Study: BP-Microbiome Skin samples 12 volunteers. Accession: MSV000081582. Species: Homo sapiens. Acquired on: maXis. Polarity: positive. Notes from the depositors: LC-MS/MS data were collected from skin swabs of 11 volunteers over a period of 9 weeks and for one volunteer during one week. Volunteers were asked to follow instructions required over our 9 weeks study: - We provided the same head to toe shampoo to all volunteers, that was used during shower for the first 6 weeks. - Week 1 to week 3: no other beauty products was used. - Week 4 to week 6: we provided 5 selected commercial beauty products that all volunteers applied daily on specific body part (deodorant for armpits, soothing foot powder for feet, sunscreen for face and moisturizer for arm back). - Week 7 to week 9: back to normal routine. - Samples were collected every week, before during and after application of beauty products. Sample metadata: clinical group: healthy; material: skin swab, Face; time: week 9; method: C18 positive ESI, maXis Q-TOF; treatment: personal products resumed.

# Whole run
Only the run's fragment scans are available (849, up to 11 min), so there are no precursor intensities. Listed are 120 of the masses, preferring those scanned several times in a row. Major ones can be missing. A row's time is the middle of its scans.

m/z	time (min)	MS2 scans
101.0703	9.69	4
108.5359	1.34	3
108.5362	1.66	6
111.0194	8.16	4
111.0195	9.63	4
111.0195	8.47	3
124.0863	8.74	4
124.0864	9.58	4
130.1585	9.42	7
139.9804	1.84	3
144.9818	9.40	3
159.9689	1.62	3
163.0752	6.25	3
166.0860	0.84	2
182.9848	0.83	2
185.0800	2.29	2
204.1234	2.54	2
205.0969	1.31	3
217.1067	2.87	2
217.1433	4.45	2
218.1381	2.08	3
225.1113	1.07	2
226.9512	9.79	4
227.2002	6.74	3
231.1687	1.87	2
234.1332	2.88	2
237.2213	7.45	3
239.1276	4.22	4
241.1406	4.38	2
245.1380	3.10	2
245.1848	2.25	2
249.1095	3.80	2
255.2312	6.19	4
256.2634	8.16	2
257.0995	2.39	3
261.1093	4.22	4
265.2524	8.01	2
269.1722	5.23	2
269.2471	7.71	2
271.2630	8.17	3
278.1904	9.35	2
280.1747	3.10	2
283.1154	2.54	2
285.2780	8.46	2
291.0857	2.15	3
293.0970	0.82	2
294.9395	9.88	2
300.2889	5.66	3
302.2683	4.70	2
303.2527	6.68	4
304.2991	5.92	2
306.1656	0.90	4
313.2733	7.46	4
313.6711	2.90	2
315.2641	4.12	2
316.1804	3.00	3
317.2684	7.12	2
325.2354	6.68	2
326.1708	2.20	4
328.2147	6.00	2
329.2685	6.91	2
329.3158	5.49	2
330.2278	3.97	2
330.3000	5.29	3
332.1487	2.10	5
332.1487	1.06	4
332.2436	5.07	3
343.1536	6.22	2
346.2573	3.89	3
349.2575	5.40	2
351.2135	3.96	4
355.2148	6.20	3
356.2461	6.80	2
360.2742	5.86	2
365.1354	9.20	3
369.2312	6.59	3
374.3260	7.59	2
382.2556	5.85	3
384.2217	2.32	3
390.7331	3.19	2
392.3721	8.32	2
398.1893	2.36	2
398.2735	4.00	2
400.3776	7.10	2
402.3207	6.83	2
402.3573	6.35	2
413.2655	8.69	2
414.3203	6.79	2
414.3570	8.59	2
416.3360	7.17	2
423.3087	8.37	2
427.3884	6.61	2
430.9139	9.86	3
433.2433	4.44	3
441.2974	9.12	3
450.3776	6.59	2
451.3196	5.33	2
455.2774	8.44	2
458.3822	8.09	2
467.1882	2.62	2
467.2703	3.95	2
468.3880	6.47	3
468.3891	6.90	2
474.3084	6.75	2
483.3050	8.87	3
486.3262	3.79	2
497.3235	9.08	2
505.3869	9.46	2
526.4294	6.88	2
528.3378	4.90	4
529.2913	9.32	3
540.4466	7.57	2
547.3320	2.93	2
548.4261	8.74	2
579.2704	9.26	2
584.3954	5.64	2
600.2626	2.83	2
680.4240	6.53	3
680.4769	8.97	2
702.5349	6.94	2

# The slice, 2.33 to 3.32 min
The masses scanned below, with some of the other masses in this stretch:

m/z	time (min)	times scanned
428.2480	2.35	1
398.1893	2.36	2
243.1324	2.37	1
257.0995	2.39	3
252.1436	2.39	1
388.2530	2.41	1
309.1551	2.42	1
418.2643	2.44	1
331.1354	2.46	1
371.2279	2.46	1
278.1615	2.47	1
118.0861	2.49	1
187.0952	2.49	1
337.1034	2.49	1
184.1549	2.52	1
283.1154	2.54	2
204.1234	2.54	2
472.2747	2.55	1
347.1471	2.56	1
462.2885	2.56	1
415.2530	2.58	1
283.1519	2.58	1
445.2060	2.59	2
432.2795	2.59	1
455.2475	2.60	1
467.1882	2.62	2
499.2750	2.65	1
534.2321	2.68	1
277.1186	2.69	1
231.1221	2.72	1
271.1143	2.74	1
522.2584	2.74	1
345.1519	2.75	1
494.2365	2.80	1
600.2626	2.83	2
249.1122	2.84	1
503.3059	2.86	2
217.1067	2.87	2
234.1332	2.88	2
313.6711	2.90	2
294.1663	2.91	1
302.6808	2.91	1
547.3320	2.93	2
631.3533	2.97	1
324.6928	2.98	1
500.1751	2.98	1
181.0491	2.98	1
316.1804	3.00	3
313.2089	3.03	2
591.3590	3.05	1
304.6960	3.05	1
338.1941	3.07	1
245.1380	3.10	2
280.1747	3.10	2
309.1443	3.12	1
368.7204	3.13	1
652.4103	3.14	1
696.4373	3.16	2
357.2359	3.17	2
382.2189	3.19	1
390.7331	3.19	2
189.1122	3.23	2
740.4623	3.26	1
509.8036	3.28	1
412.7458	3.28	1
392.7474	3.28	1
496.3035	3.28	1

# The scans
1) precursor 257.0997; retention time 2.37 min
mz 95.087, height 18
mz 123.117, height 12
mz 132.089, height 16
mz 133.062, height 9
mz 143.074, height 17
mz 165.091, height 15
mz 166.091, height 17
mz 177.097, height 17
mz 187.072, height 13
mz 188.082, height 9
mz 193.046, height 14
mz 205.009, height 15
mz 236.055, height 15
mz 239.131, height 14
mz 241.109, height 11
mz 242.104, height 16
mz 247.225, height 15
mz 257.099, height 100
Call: Composition C10H18NaO6+; not identified further. This ion alone may not settle the call.

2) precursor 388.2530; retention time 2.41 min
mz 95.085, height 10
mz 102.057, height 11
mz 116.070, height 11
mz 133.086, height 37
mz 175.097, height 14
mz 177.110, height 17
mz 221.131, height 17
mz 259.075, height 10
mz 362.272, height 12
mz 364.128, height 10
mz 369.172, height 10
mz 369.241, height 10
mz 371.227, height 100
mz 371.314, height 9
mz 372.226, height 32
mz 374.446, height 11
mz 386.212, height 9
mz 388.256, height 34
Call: Mass differences fit NH3 to 371.227. [M+NH4]+ of C16H34O9; a weak lead is Octaethylene glycol, OCCOCCOCCOCCOCCOCCOCCOCCO or something close to it. A better scan would help confirm this. Estimated probability 0.69.
Chance of each structure for C16H34O9 [M+NH4]+: Octaethylene glycol, OCCOCCOCCOCCOCCOCCOCCOCCO (0.31); not listed (0.69)

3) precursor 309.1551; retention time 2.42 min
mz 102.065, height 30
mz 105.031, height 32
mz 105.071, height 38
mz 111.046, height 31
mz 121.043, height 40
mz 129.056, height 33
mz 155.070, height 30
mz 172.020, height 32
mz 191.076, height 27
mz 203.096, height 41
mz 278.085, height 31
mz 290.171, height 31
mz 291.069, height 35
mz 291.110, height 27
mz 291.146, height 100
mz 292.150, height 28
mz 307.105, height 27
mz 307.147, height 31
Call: Ion formula probably C13H25O8+. Much of the strong signal is not assigned to this ion.

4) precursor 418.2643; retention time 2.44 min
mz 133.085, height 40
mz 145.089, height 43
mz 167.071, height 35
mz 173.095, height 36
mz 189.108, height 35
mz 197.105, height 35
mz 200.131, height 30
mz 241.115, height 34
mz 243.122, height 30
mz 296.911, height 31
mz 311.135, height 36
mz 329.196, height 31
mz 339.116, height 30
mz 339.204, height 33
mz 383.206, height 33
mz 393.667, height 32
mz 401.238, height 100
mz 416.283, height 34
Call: Mass differences fit NH3 to 401.238. Formula: undetermined. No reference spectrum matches.

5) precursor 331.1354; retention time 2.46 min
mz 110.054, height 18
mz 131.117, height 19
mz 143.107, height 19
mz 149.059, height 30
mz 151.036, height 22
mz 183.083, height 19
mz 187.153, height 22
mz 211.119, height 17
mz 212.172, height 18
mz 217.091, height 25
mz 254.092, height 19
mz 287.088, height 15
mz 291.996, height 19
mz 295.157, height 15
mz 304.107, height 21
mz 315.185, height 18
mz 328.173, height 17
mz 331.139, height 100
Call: Mass differences fit HCl to 295.157. Formula: undetermined. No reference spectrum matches.

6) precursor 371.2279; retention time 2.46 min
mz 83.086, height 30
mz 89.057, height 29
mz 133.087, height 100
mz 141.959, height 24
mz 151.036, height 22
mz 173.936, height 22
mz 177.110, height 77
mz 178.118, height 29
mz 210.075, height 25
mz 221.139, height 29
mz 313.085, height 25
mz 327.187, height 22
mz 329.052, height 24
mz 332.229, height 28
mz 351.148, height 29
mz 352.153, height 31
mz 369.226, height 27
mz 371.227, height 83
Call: Comes out with scan 2, and the two masses fit one molecule, C16H34O9, as [M+NH4]+ there and [M+H]+ here. So this ion is probably C16H35O9+.

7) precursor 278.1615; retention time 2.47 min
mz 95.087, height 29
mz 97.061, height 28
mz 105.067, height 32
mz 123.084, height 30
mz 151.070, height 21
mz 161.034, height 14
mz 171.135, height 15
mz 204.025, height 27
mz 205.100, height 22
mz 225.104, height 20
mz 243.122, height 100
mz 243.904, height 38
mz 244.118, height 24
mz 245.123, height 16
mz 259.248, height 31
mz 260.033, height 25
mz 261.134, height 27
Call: Mass differences fit NH3 to 261.134, H2O + NH3 to 243.122. Formula: undetermined. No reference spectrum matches.

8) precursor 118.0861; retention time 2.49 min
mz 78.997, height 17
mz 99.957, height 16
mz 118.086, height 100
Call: Composition C5H12NO2+; not identified further. A better scan would help confirm this.

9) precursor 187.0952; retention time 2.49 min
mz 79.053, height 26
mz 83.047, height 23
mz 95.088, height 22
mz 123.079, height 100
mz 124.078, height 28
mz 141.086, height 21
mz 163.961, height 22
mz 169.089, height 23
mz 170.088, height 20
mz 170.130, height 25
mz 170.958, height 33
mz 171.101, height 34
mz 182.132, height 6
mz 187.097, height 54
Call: Mass differences fit CH2O2 + H2O to 123.079. Composition C9H15O4+; not identified further. A better scan would help confirm this.

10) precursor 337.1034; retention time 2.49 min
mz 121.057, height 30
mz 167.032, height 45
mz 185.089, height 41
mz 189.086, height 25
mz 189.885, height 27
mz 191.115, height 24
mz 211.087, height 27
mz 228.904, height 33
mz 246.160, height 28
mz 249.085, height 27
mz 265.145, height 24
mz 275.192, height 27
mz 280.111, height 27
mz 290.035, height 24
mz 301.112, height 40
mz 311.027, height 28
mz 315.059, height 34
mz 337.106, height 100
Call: Ion formula probably C18H18NaO5+. This ion alone may not settle the call. Much of the strong signal is not assigned to this ion.

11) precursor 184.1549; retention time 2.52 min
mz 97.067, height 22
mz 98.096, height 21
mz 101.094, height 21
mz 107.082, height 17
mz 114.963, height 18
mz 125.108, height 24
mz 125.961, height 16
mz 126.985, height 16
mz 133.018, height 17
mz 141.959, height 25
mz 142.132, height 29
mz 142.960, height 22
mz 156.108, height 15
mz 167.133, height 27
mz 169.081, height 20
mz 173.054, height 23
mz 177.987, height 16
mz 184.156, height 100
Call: Small ions: 125.108 C7H13N2+. Formula: undetermined. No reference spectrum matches.

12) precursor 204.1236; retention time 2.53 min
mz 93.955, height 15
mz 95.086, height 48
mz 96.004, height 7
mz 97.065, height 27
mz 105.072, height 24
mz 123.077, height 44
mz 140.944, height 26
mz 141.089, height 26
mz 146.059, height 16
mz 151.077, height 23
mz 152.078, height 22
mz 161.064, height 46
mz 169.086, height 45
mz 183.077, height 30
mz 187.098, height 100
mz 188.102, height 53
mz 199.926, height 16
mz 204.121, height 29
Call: Mass differences fit NH3 to 187.098, H2O + NH3 to 169.086. Composition C9H18NO4+; not identified further. Much of the strong signal is not assigned to this ion.

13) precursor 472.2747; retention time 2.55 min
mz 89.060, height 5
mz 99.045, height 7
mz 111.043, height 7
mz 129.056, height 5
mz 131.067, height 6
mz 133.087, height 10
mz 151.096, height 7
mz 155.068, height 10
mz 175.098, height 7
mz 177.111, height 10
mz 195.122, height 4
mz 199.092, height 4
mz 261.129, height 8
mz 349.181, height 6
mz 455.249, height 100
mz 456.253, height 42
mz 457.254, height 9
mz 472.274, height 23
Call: Mass differences fit NH3 to 455.249. Likely formula C20H38O11 ([M+NH4]+, ion C20H42NO11+). Estimated probability 0.72.

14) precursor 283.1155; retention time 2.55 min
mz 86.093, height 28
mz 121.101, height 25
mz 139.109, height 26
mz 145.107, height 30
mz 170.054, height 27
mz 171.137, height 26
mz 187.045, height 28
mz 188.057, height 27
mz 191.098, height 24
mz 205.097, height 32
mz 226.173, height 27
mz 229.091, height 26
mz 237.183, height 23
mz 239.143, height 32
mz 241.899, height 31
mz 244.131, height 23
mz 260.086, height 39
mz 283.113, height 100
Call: Small ions: 170.054 C6H8N3O3+, 145.107 C5H13N4O+, 121.101 C9H13+. Formula: undetermined. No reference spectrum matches.

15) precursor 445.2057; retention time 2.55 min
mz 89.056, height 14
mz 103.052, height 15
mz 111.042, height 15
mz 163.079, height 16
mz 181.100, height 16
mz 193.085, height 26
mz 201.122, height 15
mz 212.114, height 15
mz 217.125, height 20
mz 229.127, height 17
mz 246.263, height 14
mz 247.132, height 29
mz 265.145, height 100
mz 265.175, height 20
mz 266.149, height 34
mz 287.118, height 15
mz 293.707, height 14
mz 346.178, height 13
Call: Likely formula C21H32O10 ([M+H]+, ion C21H33O10+). Much of the strong signal is not assigned to this ion.

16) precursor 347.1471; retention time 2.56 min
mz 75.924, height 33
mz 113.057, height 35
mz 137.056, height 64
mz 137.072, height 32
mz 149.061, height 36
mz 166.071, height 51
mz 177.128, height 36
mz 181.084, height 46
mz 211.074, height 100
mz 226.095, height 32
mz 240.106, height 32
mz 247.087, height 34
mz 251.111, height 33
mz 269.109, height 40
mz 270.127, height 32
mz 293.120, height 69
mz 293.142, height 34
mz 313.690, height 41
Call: Ion formula probably C19H23O6+. A better scan would help confirm this. Much of the strong signal is not assigned to this ion.

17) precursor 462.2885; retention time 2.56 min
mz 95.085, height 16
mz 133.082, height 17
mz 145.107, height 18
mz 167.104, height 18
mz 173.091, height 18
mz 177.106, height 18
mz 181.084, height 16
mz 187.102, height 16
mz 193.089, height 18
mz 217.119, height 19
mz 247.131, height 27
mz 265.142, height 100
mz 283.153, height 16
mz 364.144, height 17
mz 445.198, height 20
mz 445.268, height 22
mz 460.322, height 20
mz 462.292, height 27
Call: Small ions: 145.107 C5H13N4O+, 95.085 C7H11+. Formula: undetermined. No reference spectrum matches.

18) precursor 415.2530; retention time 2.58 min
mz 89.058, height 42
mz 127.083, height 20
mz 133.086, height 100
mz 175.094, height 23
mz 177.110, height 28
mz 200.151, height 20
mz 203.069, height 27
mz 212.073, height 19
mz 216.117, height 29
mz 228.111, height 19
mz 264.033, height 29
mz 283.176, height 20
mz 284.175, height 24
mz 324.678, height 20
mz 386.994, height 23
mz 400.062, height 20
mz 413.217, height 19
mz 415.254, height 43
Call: [M+H]+ of C18H38O10, probably Nonaethylene glycol, OCCOCCOCCOCCOCCOCCOCCOCCOCCO. Much of the strong signal is not assigned to this ion.

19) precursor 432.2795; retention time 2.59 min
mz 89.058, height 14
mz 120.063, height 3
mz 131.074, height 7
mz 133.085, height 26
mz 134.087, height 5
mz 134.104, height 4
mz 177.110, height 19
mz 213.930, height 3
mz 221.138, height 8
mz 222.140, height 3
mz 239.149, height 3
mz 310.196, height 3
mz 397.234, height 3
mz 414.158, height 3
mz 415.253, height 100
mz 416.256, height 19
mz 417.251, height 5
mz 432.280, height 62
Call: Appears at about the same time as scan 18, and together they fit one molecule, C18H38O10, as [M+H]+ there and [M+NH4]+ here. Mass differences fit NH3 to 415.253. [M+NH4]+ of C18H38O10, probably Nonaethylene glycol, OCCOCCOCCOCCOCCOCCOCCOCCOCCO. Estimated probability 0.83. Class: Organooxygen compounds.
Chance of each structure for C18H38O10 [M+NH4]+: Nonaethylene glycol, OCCOCCOCCOCCOCCOCCOCCOCCOCCO (0.83); not listed (0.17)

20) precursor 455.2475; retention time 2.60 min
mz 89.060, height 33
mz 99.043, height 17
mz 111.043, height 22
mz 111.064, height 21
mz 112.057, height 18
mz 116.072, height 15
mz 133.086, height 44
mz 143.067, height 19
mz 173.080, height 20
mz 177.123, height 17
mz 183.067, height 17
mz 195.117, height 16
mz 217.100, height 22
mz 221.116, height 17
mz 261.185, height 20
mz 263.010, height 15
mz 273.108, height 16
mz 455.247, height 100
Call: Comes out with scan 13, and together they fit one molecule, C20H38O11, as [M+NH4]+ there and [M+H]+ here. The ion is then C20H39O11+.

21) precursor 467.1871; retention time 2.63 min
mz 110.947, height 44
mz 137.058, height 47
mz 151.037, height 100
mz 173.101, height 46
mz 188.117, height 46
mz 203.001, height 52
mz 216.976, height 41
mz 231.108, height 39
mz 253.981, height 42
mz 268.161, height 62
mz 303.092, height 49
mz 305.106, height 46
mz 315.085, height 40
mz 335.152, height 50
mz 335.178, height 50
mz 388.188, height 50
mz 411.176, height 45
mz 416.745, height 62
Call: Elutes with scan 15, and together they fit one molecule, C21H32O10, as [M+H]+ there and [M+Na]+ here. That would make the ion C21H32NaO10+.

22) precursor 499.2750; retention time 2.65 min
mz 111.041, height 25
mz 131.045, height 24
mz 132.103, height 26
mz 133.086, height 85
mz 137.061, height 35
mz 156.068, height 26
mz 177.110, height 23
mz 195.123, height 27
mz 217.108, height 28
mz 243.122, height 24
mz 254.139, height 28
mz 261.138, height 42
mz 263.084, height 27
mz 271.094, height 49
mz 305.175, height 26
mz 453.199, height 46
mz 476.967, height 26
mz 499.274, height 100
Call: Ion formula probably C22H43O12+. This ion alone may not settle the call. Much of the strong signal is not assigned to this ion.

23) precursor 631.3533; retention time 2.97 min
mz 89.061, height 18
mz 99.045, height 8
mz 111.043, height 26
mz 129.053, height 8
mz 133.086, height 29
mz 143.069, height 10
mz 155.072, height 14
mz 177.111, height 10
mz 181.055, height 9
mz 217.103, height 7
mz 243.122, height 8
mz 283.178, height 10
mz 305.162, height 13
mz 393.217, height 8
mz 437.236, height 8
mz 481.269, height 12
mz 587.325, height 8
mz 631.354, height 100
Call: Ion formula probably C28H55O15+.

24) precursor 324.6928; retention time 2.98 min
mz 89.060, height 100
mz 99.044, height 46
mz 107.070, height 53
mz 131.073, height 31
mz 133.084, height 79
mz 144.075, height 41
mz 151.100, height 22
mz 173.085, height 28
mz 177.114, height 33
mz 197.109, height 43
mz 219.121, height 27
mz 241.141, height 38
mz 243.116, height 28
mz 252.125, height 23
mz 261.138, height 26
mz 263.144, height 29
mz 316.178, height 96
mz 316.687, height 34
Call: Small ions: 107.070 C4H11O3+, 89.060 C4H9O2+. Formula: undetermined. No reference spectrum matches.

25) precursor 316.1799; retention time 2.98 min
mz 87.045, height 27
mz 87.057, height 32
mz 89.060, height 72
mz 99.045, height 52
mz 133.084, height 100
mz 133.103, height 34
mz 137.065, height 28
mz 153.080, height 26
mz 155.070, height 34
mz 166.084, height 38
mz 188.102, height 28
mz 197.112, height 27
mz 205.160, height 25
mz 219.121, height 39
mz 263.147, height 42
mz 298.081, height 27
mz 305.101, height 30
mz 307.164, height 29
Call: Small ions: 99.045 C5H7O2+, 89.060 C4H9O2+, 87.045 C4H7O2+. Formula: undetermined. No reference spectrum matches.

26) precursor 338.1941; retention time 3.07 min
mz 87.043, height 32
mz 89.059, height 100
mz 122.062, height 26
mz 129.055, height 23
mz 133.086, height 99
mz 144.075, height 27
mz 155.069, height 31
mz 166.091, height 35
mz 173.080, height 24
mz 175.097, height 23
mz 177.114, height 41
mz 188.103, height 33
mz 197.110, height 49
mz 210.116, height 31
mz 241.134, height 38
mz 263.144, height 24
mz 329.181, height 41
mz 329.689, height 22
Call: Small ions: 144.075 C5H10N3O2+, 89.059 C4H9O2+, 87.043 C4H7O2+. Formula: undetermined. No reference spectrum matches.

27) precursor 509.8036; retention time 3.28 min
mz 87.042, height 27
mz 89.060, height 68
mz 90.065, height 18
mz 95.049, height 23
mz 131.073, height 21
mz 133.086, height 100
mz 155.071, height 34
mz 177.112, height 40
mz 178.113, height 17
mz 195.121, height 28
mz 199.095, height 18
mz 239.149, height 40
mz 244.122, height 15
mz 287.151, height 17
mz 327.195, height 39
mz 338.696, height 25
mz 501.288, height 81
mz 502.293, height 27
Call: Small ions: 89.060 C4H9O2+. Formula: undetermined. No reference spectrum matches.

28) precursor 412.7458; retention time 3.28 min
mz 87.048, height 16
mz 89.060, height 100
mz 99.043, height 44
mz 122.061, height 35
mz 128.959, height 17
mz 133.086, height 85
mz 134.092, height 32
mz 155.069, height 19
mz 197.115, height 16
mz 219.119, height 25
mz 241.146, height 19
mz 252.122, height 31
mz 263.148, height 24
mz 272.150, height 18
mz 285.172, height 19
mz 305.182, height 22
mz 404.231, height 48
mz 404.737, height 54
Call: Small ions: 89.060 C4H9O2+. Formula: undetermined. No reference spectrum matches.

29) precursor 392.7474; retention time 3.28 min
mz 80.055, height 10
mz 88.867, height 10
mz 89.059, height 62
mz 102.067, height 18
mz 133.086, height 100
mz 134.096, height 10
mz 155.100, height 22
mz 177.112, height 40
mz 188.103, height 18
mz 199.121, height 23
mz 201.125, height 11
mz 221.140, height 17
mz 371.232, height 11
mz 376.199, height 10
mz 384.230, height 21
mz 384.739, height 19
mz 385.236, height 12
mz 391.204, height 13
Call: Small ions: 89.059 C4H9O2+. Formula: undetermined. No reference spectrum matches.

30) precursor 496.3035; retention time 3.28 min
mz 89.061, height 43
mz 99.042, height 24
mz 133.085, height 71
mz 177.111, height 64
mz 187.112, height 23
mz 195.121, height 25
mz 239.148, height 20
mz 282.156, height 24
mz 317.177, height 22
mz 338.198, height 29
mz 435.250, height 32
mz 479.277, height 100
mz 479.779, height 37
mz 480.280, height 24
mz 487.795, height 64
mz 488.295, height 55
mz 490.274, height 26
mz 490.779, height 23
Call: Mass differences fit NH3 to 479.277. Small ions: 89.061 C4H9O2+. Tentative formulas, best first: C25H42N3O7+ 0.13. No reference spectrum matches.

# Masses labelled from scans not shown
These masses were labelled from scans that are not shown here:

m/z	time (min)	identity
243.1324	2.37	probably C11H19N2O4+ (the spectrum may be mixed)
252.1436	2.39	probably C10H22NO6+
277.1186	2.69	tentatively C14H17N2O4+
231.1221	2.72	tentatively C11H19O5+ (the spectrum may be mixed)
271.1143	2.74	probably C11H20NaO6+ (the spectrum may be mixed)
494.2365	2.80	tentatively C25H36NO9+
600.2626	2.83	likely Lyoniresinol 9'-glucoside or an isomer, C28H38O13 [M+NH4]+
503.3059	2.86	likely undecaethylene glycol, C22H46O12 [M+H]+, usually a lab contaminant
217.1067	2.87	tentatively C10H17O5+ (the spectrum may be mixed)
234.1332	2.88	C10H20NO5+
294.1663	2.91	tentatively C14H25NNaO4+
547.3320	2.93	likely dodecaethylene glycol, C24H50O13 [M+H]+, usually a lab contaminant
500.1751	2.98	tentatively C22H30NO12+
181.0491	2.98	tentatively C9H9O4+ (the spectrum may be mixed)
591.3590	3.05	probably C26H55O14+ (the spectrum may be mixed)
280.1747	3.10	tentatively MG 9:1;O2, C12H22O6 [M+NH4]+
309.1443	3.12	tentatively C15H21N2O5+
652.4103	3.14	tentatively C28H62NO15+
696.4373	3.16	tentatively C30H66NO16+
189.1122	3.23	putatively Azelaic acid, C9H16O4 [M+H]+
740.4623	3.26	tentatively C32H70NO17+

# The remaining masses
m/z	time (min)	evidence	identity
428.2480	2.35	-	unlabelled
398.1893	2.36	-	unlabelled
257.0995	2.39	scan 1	probably C10H18NaO6+
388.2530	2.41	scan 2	tentatively Octaethylene glycol or an isomer, C16H34O9 [M+NH4]+, usually a lab contaminant
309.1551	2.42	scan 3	tentatively C13H25O8+ (the spectrum may be mixed)
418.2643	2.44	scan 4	unlabelled
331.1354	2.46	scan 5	unlabelled
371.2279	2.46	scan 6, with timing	probably [M+H]+ of the molecule that gives 388.2530 (tentatively Octaethylene glycol or an isomer), usually a lab contaminant
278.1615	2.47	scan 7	unlabelled
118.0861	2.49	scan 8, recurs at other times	probably C5H12NO2+ (perhaps background, or a peak's tail)
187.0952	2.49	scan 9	probably C9H15O4+
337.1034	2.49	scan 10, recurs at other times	tentatively C18H18NaO5+ (the spectrum may be mixed) (perhaps background, or a peak's tail)
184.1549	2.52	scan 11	unlabelled
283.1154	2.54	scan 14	unlabelled
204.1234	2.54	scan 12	probably C9H18NO4+ (the spectrum may be mixed)
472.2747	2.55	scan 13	probably C20H38O11 [M+NH4]+
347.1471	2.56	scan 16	tentatively C19H23O6+ (the spectrum may be mixed)
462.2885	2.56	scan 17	unlabelled
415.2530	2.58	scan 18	likely Nonaethylene glycol, C18H38O10 [M+H]+ (the spectrum may be mixed), usually a lab contaminant
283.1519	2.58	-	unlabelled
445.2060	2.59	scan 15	probably C21H32O10 [M+H]+ (the spectrum may be mixed)
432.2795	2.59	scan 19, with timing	probably [M+NH4]+ of the molecule that gives 415.2530 (likely Nonaethylene glycol), usually a lab contaminant
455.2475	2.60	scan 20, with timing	probably [M+H]+ of the molecule that gives 472.2747 (C20H38O11)
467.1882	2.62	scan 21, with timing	probably [M+Na]+ of the molecule that gives 445.2060 (C21H32O10)
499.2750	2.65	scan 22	tentatively C22H43O12+ (the spectrum may be mixed)
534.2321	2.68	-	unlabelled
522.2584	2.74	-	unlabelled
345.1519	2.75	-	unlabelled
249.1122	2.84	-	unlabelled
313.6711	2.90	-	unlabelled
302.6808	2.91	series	likely a PEG-type polymer or detergent, one of a series 44.026 Da apart in neutral mass
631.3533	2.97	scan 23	tentatively C28H55O15+
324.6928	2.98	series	likely a PEG-type polymer or detergent, one of a series 44.026 Da apart in neutral mass
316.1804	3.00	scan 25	unlabelled
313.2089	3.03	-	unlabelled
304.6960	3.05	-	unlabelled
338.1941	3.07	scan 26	unlabelled
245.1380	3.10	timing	probably [M+H-H2O]+ of the molecule that gives 280.1747 (tentatively MG 9:1;O2)
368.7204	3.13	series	likely a PEG-type polymer or detergent, one of a series 44.026 Da apart in neutral mass
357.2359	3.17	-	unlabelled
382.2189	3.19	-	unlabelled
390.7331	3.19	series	likely a PEG-type polymer or detergent, one of a series 44.026 Da apart in neutral mass
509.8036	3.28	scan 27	unlabelled
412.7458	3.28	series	likely a PEG-type polymer or detergent, one of a series 44.026 Da apart in neutral mass
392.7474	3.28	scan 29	unlabelled
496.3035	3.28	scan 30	unlabelled

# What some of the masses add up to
- At 2.41 min, 2 masses probably come from one molecule, tentatively Octaethylene glycol or an isomer (C16H34O9), usually a lab contaminant: 388.2530 [M+NH4]+ and 371.2279 [M+H]+.
- At 2.55 min, 2 masses probably come from one molecule, C20H38O11: 472.2747 [M+NH4]+ and 455.2475 [M+H]+.
- At 2.58 min, 2 masses probably come from one molecule, likely Nonaethylene glycol (C18H38O10), usually a lab contaminant: 415.2530 [M+H]+ and 432.2795 [M+NH4]+.
- At 2.59 min, 2 masses probably come from one molecule, C21H32O10: 445.2060 [M+H]+ and 467.1882 [M+Na]+.
- At 3.10 min, 2 masses probably come from one molecule, tentatively MG 9:1;O2 (C12H22O6): 280.1747 [M+NH4]+ and 245.1380 [M+H-H2O]+.